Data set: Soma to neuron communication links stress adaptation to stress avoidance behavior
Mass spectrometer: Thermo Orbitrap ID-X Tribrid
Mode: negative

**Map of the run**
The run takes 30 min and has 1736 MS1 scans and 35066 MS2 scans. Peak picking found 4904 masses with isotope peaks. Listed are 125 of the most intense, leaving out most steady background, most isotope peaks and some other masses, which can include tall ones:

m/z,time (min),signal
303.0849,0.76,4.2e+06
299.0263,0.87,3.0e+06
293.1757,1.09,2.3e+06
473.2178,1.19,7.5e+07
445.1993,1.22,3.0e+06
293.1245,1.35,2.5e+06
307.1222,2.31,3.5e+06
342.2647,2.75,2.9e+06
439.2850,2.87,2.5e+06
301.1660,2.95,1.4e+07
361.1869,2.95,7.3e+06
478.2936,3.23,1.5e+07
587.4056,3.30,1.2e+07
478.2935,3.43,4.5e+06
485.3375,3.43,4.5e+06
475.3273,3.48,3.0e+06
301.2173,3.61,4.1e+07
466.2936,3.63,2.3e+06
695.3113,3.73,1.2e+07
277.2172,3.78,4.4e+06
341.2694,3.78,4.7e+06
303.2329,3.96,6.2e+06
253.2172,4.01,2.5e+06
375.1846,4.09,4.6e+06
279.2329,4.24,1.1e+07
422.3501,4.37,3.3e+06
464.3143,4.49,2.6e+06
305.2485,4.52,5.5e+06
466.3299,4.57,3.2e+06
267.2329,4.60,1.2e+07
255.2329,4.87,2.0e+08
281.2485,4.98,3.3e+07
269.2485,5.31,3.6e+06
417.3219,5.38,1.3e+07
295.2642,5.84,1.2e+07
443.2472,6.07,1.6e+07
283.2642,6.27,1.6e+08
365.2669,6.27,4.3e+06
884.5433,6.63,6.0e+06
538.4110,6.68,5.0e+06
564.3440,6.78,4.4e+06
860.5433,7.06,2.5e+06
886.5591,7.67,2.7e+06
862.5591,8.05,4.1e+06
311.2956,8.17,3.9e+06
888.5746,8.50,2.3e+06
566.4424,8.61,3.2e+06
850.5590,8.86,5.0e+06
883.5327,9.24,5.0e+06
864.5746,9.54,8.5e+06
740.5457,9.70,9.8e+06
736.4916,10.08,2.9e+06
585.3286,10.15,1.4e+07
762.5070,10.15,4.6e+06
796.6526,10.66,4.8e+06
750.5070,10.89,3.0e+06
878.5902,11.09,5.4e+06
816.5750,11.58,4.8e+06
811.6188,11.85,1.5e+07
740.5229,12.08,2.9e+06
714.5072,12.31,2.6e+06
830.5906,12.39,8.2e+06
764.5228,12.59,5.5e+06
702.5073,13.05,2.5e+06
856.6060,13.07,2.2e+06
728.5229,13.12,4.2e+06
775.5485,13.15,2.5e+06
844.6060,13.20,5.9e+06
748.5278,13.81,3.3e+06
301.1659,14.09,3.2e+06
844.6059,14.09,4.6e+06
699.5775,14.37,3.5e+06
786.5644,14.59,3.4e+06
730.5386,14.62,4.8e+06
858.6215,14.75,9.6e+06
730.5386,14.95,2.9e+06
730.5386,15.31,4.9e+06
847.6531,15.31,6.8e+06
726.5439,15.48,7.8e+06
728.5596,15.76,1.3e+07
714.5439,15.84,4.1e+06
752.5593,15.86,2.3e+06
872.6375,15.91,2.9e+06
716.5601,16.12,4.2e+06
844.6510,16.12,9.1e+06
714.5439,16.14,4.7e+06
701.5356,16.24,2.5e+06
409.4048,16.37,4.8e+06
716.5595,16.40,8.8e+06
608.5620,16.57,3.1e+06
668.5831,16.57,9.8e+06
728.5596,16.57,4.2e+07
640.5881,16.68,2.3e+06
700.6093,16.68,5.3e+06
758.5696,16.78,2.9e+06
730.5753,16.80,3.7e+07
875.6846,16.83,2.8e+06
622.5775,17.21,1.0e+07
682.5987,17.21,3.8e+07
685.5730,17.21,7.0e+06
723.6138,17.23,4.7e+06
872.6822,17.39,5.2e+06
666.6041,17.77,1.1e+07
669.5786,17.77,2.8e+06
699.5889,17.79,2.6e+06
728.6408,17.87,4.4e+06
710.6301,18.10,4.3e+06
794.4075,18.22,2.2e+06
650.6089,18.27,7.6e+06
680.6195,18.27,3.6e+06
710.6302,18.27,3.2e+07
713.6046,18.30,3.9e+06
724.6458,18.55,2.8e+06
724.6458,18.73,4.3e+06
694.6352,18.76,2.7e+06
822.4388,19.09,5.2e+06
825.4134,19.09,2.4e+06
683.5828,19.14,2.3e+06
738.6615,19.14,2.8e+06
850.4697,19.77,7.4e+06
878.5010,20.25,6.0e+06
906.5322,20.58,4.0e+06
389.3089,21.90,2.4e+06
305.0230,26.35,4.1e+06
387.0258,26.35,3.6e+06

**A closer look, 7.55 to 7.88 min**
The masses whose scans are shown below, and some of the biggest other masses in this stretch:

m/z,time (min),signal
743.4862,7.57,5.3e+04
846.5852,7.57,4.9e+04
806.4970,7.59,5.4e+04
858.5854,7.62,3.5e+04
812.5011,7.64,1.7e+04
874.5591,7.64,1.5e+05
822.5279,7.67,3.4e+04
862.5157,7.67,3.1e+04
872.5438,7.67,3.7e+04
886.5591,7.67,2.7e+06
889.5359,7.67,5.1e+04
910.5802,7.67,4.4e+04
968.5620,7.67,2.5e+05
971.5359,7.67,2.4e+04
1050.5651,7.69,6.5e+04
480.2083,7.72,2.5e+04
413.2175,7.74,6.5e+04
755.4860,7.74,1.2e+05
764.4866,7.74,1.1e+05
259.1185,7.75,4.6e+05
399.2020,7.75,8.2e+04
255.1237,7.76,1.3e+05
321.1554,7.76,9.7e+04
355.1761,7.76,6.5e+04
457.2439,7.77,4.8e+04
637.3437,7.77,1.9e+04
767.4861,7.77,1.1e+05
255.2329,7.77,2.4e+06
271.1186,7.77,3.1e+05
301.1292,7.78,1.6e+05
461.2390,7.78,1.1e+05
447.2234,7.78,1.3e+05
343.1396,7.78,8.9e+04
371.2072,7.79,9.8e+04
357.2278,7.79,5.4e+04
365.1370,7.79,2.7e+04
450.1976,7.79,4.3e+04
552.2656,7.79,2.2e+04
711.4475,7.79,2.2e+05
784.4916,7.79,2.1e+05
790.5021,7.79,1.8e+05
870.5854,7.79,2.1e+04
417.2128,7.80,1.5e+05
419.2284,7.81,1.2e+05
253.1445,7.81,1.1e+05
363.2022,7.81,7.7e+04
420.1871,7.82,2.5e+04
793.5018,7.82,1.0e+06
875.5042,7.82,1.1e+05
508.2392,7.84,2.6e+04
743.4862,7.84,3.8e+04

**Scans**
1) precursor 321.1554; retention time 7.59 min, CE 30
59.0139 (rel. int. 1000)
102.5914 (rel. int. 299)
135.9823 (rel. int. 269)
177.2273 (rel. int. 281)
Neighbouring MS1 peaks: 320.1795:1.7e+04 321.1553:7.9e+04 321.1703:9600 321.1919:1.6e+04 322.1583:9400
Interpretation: Tentative composition C14H25O8-.
Annotated peaks:
  59.0139 = C2H3O2-

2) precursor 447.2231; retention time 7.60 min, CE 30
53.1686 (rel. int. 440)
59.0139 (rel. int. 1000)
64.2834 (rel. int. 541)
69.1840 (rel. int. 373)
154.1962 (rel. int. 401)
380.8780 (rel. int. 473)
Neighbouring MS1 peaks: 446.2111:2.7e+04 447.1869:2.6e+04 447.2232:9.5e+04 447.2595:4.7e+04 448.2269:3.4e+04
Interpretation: Tentative composition C21H35O10-. Some main peaks are unassigned, so the spectrum may be mixed. The spectrum may be mixed.

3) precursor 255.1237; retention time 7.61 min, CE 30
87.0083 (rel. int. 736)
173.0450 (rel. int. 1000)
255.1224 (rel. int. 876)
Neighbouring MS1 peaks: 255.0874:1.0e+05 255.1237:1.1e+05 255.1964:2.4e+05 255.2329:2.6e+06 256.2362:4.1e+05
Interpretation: Tentative composition C13H19O5-. The spectrum may be mixed.
Annotated peaks:
  255.1224 = C13H19O5- (precursor)
  173.0450 = C7H9O5- loss of C6H10
  87.0083 = C3H3O3- loss of C10H16O2

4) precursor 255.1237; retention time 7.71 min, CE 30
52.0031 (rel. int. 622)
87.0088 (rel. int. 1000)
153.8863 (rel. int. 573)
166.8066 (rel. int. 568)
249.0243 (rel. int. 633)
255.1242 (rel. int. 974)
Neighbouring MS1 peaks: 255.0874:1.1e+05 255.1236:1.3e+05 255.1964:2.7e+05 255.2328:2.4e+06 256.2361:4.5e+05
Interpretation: Tentative composition C13H19O5-. The spectrum may be mixed.

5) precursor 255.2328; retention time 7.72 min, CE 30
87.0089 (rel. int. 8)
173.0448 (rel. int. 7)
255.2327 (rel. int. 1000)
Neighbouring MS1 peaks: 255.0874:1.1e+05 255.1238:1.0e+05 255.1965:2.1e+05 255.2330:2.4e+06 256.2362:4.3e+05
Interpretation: Tentative composition C16H31O2-. This scan alone may not settle the call.

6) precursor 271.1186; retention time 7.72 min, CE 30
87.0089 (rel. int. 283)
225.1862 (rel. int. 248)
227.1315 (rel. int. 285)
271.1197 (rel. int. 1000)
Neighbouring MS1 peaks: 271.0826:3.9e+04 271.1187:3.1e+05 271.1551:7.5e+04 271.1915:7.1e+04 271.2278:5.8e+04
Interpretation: Tentative composition C13H19O6-. This scan alone may not settle the call.

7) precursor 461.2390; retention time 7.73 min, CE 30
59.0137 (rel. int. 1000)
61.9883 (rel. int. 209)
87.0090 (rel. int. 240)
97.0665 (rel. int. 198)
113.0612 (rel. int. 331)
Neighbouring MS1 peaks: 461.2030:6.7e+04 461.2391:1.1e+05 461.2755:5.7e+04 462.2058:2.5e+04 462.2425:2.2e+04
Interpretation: Tentative composition C22H37O10-. The spectrum may be mixed.
Annotated peaks:
  113.0612 = C6H9O2-
  97.0665 = C6H9O-
  87.0090 = C3H3O3-
  59.0137 = C2H3O2-

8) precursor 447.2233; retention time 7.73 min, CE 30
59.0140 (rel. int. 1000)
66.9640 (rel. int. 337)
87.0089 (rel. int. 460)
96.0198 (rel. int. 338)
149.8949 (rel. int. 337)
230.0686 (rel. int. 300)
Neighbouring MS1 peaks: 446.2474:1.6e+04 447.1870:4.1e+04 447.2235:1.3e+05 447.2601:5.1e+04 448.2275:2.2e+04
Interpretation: Tentative composition C21H35O10-.
Annotated peaks:
  87.0089 = C3H3O3-
  59.0140 = C2H3O2-

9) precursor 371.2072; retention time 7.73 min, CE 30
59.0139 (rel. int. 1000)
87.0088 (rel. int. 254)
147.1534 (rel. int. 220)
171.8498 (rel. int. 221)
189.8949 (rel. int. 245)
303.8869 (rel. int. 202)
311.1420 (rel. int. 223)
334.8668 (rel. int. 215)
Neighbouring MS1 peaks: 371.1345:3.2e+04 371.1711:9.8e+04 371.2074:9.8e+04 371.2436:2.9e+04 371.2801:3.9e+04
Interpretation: Tentative composition C19H31O7-. Some main peaks are unassigned, so the spectrum may be mixed. The spectrum may be mixed.

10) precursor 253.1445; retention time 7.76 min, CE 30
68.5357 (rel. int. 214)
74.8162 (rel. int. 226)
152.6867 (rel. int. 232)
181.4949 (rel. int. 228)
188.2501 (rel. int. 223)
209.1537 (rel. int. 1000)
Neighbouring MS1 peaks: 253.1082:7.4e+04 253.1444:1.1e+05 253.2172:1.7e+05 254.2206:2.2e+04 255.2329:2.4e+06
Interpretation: Ion formula C14H21O4-; adduct and structure open. This scan alone may not settle the call. The spectrum may be mixed.

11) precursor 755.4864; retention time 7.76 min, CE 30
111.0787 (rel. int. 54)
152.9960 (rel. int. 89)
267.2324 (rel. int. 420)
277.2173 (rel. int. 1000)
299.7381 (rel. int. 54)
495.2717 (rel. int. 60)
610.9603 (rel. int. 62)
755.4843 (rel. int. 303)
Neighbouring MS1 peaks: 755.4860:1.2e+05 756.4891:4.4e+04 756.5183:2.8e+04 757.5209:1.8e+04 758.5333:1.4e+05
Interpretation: phosphatidylglycerol (or its isomer BMP); PG 17:1_18:3; C41H73O10P; [M-H]-.
Annotated peaks:
  755.4843 = C41H72O10P- (precursor)
  495.2717 = C23H44O9P-
  277.2173 = C18H29O2-
  267.2324 = C17H31O2-
  152.9960 = C3H6O5P-

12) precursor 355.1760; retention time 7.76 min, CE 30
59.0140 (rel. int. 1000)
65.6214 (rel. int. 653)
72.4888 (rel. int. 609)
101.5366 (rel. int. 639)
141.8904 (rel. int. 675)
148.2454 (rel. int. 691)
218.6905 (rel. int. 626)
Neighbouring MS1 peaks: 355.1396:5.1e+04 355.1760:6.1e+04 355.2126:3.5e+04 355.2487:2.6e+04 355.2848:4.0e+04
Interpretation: Tentative composition C18H27O7-. This scan alone may not settle the call. Some main peaks are unassigned, so the spectrum may be mixed. The spectrum may be mixed.

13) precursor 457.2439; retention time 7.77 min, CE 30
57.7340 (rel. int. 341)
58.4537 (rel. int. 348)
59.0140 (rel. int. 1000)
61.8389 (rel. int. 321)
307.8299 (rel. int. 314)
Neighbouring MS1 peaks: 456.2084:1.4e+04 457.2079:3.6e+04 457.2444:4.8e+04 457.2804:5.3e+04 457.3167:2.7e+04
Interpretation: Tentative composition C23H37O9-. This ion alone may not settle the call. Some main peaks are unassigned, so the spectrum may be mixed. The spectrum may be mixed.

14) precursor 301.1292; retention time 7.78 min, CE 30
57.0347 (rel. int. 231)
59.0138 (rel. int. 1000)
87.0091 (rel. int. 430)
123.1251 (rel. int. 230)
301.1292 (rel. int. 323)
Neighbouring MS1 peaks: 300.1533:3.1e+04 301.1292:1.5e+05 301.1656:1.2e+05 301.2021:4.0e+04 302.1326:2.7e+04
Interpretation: Ion formula C14H21O7-; adduct and structure open.
Annotated peaks:
  301.1292 = C14H21O7- (precursor)
  87.0091 = C3H3O3-
  59.0138 = C2H3O2-
  57.0347 = C3H5O-

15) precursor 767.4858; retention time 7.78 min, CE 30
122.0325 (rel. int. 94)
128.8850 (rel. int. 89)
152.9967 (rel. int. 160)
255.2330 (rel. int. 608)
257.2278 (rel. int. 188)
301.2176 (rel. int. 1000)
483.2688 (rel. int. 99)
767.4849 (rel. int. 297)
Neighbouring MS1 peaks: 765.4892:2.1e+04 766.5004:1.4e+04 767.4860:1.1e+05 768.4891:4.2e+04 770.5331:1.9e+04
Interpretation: The fragments point to phosphatidylglycerol (or its isomer BMP): PG 16:0_20:5, C42H73O10P, [M-H]-. Chain lengths come from the fragments; sn-positions and double-bond positions are open.
Annotated peaks:
  767.4849 = C42H72O10P- (precursor)
  301.2176 = C20H29O2-
  257.2278 = C19H29-
  255.2330 = C16H31O2-
  152.9967 = C3H6O5P-

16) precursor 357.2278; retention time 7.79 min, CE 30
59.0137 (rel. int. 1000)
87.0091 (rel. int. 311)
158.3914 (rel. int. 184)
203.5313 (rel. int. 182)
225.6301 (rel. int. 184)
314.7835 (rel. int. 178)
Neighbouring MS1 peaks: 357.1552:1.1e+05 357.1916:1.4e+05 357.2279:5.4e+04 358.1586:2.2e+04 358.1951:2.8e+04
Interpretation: Ion formula C19H33O6-; adduct and structure open. The spectrum may be mixed.
Annotated peaks:
  87.0091 = C3H3O3-
  59.0137 = C2H3O2-

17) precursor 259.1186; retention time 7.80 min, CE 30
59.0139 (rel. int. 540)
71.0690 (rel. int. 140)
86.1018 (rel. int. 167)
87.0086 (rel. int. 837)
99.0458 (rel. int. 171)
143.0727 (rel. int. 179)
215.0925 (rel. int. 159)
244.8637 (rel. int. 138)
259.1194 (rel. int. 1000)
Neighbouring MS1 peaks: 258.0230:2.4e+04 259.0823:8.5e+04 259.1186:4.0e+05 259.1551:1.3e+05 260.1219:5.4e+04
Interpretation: Ion formula C12H19O6-; adduct and structure open.
Annotated peaks:
  259.1194 = C12H19O6- (precursor)
  215.0925 = C10H15O5- loss of C2H4O
  99.0458 = C5H7O2- loss of C7H12O4
  87.0086 = C3H3O3- loss of C9H16O3
  59.0139 = C2H3O2-

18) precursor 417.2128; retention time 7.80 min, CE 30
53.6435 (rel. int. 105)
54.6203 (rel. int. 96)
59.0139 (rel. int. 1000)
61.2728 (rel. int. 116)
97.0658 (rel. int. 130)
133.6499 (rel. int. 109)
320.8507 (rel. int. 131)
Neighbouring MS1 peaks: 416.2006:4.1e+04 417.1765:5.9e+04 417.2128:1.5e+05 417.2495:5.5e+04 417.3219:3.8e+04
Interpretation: Tentative composition C20H33O9-. The spectrum may be mixed.
Annotated peaks:
  97.0658 = C6H9O-
  59.0139 = C2H3O2-

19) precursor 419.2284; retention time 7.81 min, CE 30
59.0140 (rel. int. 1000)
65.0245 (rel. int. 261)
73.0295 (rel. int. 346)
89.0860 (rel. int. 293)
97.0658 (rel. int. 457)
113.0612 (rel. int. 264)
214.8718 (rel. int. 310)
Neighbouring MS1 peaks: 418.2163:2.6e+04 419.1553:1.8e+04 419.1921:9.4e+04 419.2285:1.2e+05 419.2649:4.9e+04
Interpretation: Tentative composition C20H35O9-. The spectrum may be mixed.
Annotated peaks:
  113.0612 = C6H9O2-
  97.0658 = C6H9O-
  73.0295 = C3H5O2-
  65.0245 = CH5O3-
  59.0140 = C2H3O2-

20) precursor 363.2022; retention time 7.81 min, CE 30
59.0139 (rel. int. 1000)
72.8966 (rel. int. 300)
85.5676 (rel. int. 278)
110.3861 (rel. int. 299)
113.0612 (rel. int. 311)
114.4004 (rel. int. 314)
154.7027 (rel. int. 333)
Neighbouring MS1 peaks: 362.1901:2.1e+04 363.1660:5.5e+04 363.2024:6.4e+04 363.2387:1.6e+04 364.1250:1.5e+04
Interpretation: Ion formula C17H31O8-; adduct and structure open. Some main peaks are unassigned, so the spectrum may be mixed. The spectrum may be mixed.

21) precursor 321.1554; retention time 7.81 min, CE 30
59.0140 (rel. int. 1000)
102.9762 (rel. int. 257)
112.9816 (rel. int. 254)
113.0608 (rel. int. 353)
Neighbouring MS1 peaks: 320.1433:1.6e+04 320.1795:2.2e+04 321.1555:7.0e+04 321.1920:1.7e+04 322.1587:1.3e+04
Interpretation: Tentative composition C14H25O8-.
Annotated peaks:
  113.0608 = C6H9O2-
  59.0140 = C2H3O2-

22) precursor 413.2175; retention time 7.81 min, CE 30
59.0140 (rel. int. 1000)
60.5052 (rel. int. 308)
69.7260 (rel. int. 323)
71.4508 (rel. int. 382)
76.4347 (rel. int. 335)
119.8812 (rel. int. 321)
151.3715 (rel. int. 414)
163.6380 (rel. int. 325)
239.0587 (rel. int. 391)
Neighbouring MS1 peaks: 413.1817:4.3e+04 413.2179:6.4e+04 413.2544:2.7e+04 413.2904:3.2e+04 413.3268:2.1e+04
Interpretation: Tentative composition C21H33O8-. Some main peaks are unassigned, so the spectrum may be mixed. The spectrum may be mixed.

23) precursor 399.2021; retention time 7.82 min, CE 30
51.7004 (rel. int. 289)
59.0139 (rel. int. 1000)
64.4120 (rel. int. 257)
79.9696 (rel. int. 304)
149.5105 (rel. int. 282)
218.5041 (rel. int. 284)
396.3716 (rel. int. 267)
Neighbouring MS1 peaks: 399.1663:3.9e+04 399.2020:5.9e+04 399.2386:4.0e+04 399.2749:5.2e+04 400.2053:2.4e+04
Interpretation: Ion formula C20H31O8-; adduct and structure open. Some main peaks are unassigned, so the spectrum may be mixed. The spectrum may be mixed.

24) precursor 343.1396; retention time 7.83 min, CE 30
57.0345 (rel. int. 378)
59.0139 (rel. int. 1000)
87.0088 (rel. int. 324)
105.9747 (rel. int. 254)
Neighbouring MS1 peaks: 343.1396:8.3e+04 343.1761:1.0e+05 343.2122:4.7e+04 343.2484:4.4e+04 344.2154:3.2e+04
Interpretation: Ion formula C16H23O8-; adduct and structure open.
Annotated peaks:
  87.0088 = C3H3O3-
  59.0139 = C2H3O2-
  57.0345 = C3H5O-

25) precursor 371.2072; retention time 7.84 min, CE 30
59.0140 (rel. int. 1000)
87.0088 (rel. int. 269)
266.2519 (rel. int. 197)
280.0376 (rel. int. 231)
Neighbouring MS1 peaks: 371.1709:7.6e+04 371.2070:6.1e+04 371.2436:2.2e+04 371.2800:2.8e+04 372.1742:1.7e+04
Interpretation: Ion formula C19H31O7-; adduct and structure open.
Annotated peaks:
  87.0088 = C3H3O3-
  59.0140 = C2H3O2-

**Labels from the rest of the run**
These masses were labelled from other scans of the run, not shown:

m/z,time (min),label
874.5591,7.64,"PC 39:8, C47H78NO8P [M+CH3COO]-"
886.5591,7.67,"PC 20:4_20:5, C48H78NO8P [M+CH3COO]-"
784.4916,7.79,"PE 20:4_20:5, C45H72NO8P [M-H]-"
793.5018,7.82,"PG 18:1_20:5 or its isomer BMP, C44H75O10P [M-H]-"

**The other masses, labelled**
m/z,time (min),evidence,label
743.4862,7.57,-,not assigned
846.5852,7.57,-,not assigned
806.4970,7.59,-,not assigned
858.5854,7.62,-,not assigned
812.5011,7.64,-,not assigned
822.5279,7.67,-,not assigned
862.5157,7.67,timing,probably [M+Cl]- of the molecule that gives 886.5591 (PC 20:4_20:5)
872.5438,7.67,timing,probably [M+HCOO]- of the molecule that gives 886.5591 (PC 20:4_20:5)
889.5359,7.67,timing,probably [M+NO3]- of the molecule that gives 886.5591 (PC 20:4_20:5)
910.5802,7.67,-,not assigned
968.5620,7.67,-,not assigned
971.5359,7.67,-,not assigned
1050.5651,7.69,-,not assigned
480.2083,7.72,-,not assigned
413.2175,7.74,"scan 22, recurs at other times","tentatively C21H33O8- (the spectrum may be mixed) (perhaps background, or a peak's tail)"
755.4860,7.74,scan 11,"PG 17:1_18:3 or its isomer BMP, C41H73O10P [M-H]-"
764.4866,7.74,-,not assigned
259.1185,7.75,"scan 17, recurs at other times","C12H19O6- (perhaps background, or a peak's tail)"
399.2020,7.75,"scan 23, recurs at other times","probably C20H31O8- (the spectrum may be mixed) (perhaps background, or a peak's tail)"
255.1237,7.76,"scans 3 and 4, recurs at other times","tentatively C13H19O5- (the spectrum may be mixed) (perhaps background, or a peak's tail)"
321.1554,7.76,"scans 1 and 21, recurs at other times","tentatively C14H25O8- (perhaps background, or a peak's tail)"
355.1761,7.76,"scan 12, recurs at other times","tentatively C18H27O7- (the spectrum may be mixed) (perhaps background, or a peak's tail)"
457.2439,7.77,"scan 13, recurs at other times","tentatively C23H37O9- (the spectrum may be mixed) (perhaps background, or a peak's tail)"
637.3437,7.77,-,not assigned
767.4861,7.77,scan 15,"PG 16:0_20:5 or its isomer BMP, C42H73O10P [M-H]-"
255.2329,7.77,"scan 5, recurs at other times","tentatively C16H31O2- (perhaps background, or a peak's tail)"
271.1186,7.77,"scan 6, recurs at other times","tentatively C13H19O6- (perhaps background, or a peak's tail)"
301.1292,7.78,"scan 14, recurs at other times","C14H21O7- (perhaps background, or a peak's tail)"
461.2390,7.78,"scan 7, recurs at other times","tentatively C22H37O10- (the spectrum may be mixed) (perhaps background, or a peak's tail)"
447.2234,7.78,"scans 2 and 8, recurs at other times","tentatively C21H35O10- (the spectrum may be mixed) (perhaps background, or a peak's tail)"
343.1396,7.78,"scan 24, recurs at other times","C16H23O8- (perhaps background, or a peak's tail)"
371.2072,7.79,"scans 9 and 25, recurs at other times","tentatively C19H31O7- (the spectrum may be mixed) (perhaps background, or a peak's tail)"
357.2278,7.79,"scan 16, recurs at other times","C19H33O6- (the spectrum may be mixed) (perhaps background, or a peak's tail)"
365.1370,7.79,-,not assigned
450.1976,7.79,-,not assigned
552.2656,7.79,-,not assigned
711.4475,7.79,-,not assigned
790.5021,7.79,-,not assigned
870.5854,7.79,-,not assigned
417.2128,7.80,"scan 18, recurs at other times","tentatively C20H33O9- (the spectrum may be mixed) (perhaps background, or a peak's tail)"
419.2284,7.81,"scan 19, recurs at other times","tentatively C20H35O9- (the spectrum may be mixed) (perhaps background, or a peak's tail)"
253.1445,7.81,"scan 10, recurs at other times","probably C14H21O4- (the spectrum may be mixed) (perhaps background, or a peak's tail)"
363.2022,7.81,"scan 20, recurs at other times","probably C17H31O8- (the spectrum may be mixed) (perhaps background, or a peak's tail)"
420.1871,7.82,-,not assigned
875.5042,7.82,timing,probably [M-H+CH3COONa]- of the molecule that gives 793.5018 (PG 18:1_20:5 or its isomer BMP)
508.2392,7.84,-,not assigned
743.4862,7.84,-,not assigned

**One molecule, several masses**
- At 7.67 min, 4 masses probably come from one molecule, PC 20:4_20:5 (C48H78NO8P): 886.5591 [M+CH3COO]-, 872.5438 [M+HCOO]-, 862.5157 [M+Cl]- and 889.5359 [M+NO3]-.
- At 7.82 min, 2 masses probably come from one molecule, PG 18:1_20:5 or its isomer BMP (C44H75O10P): 793.5018 [M-H]- and 875.5042 [M-H+CH3COONa]-.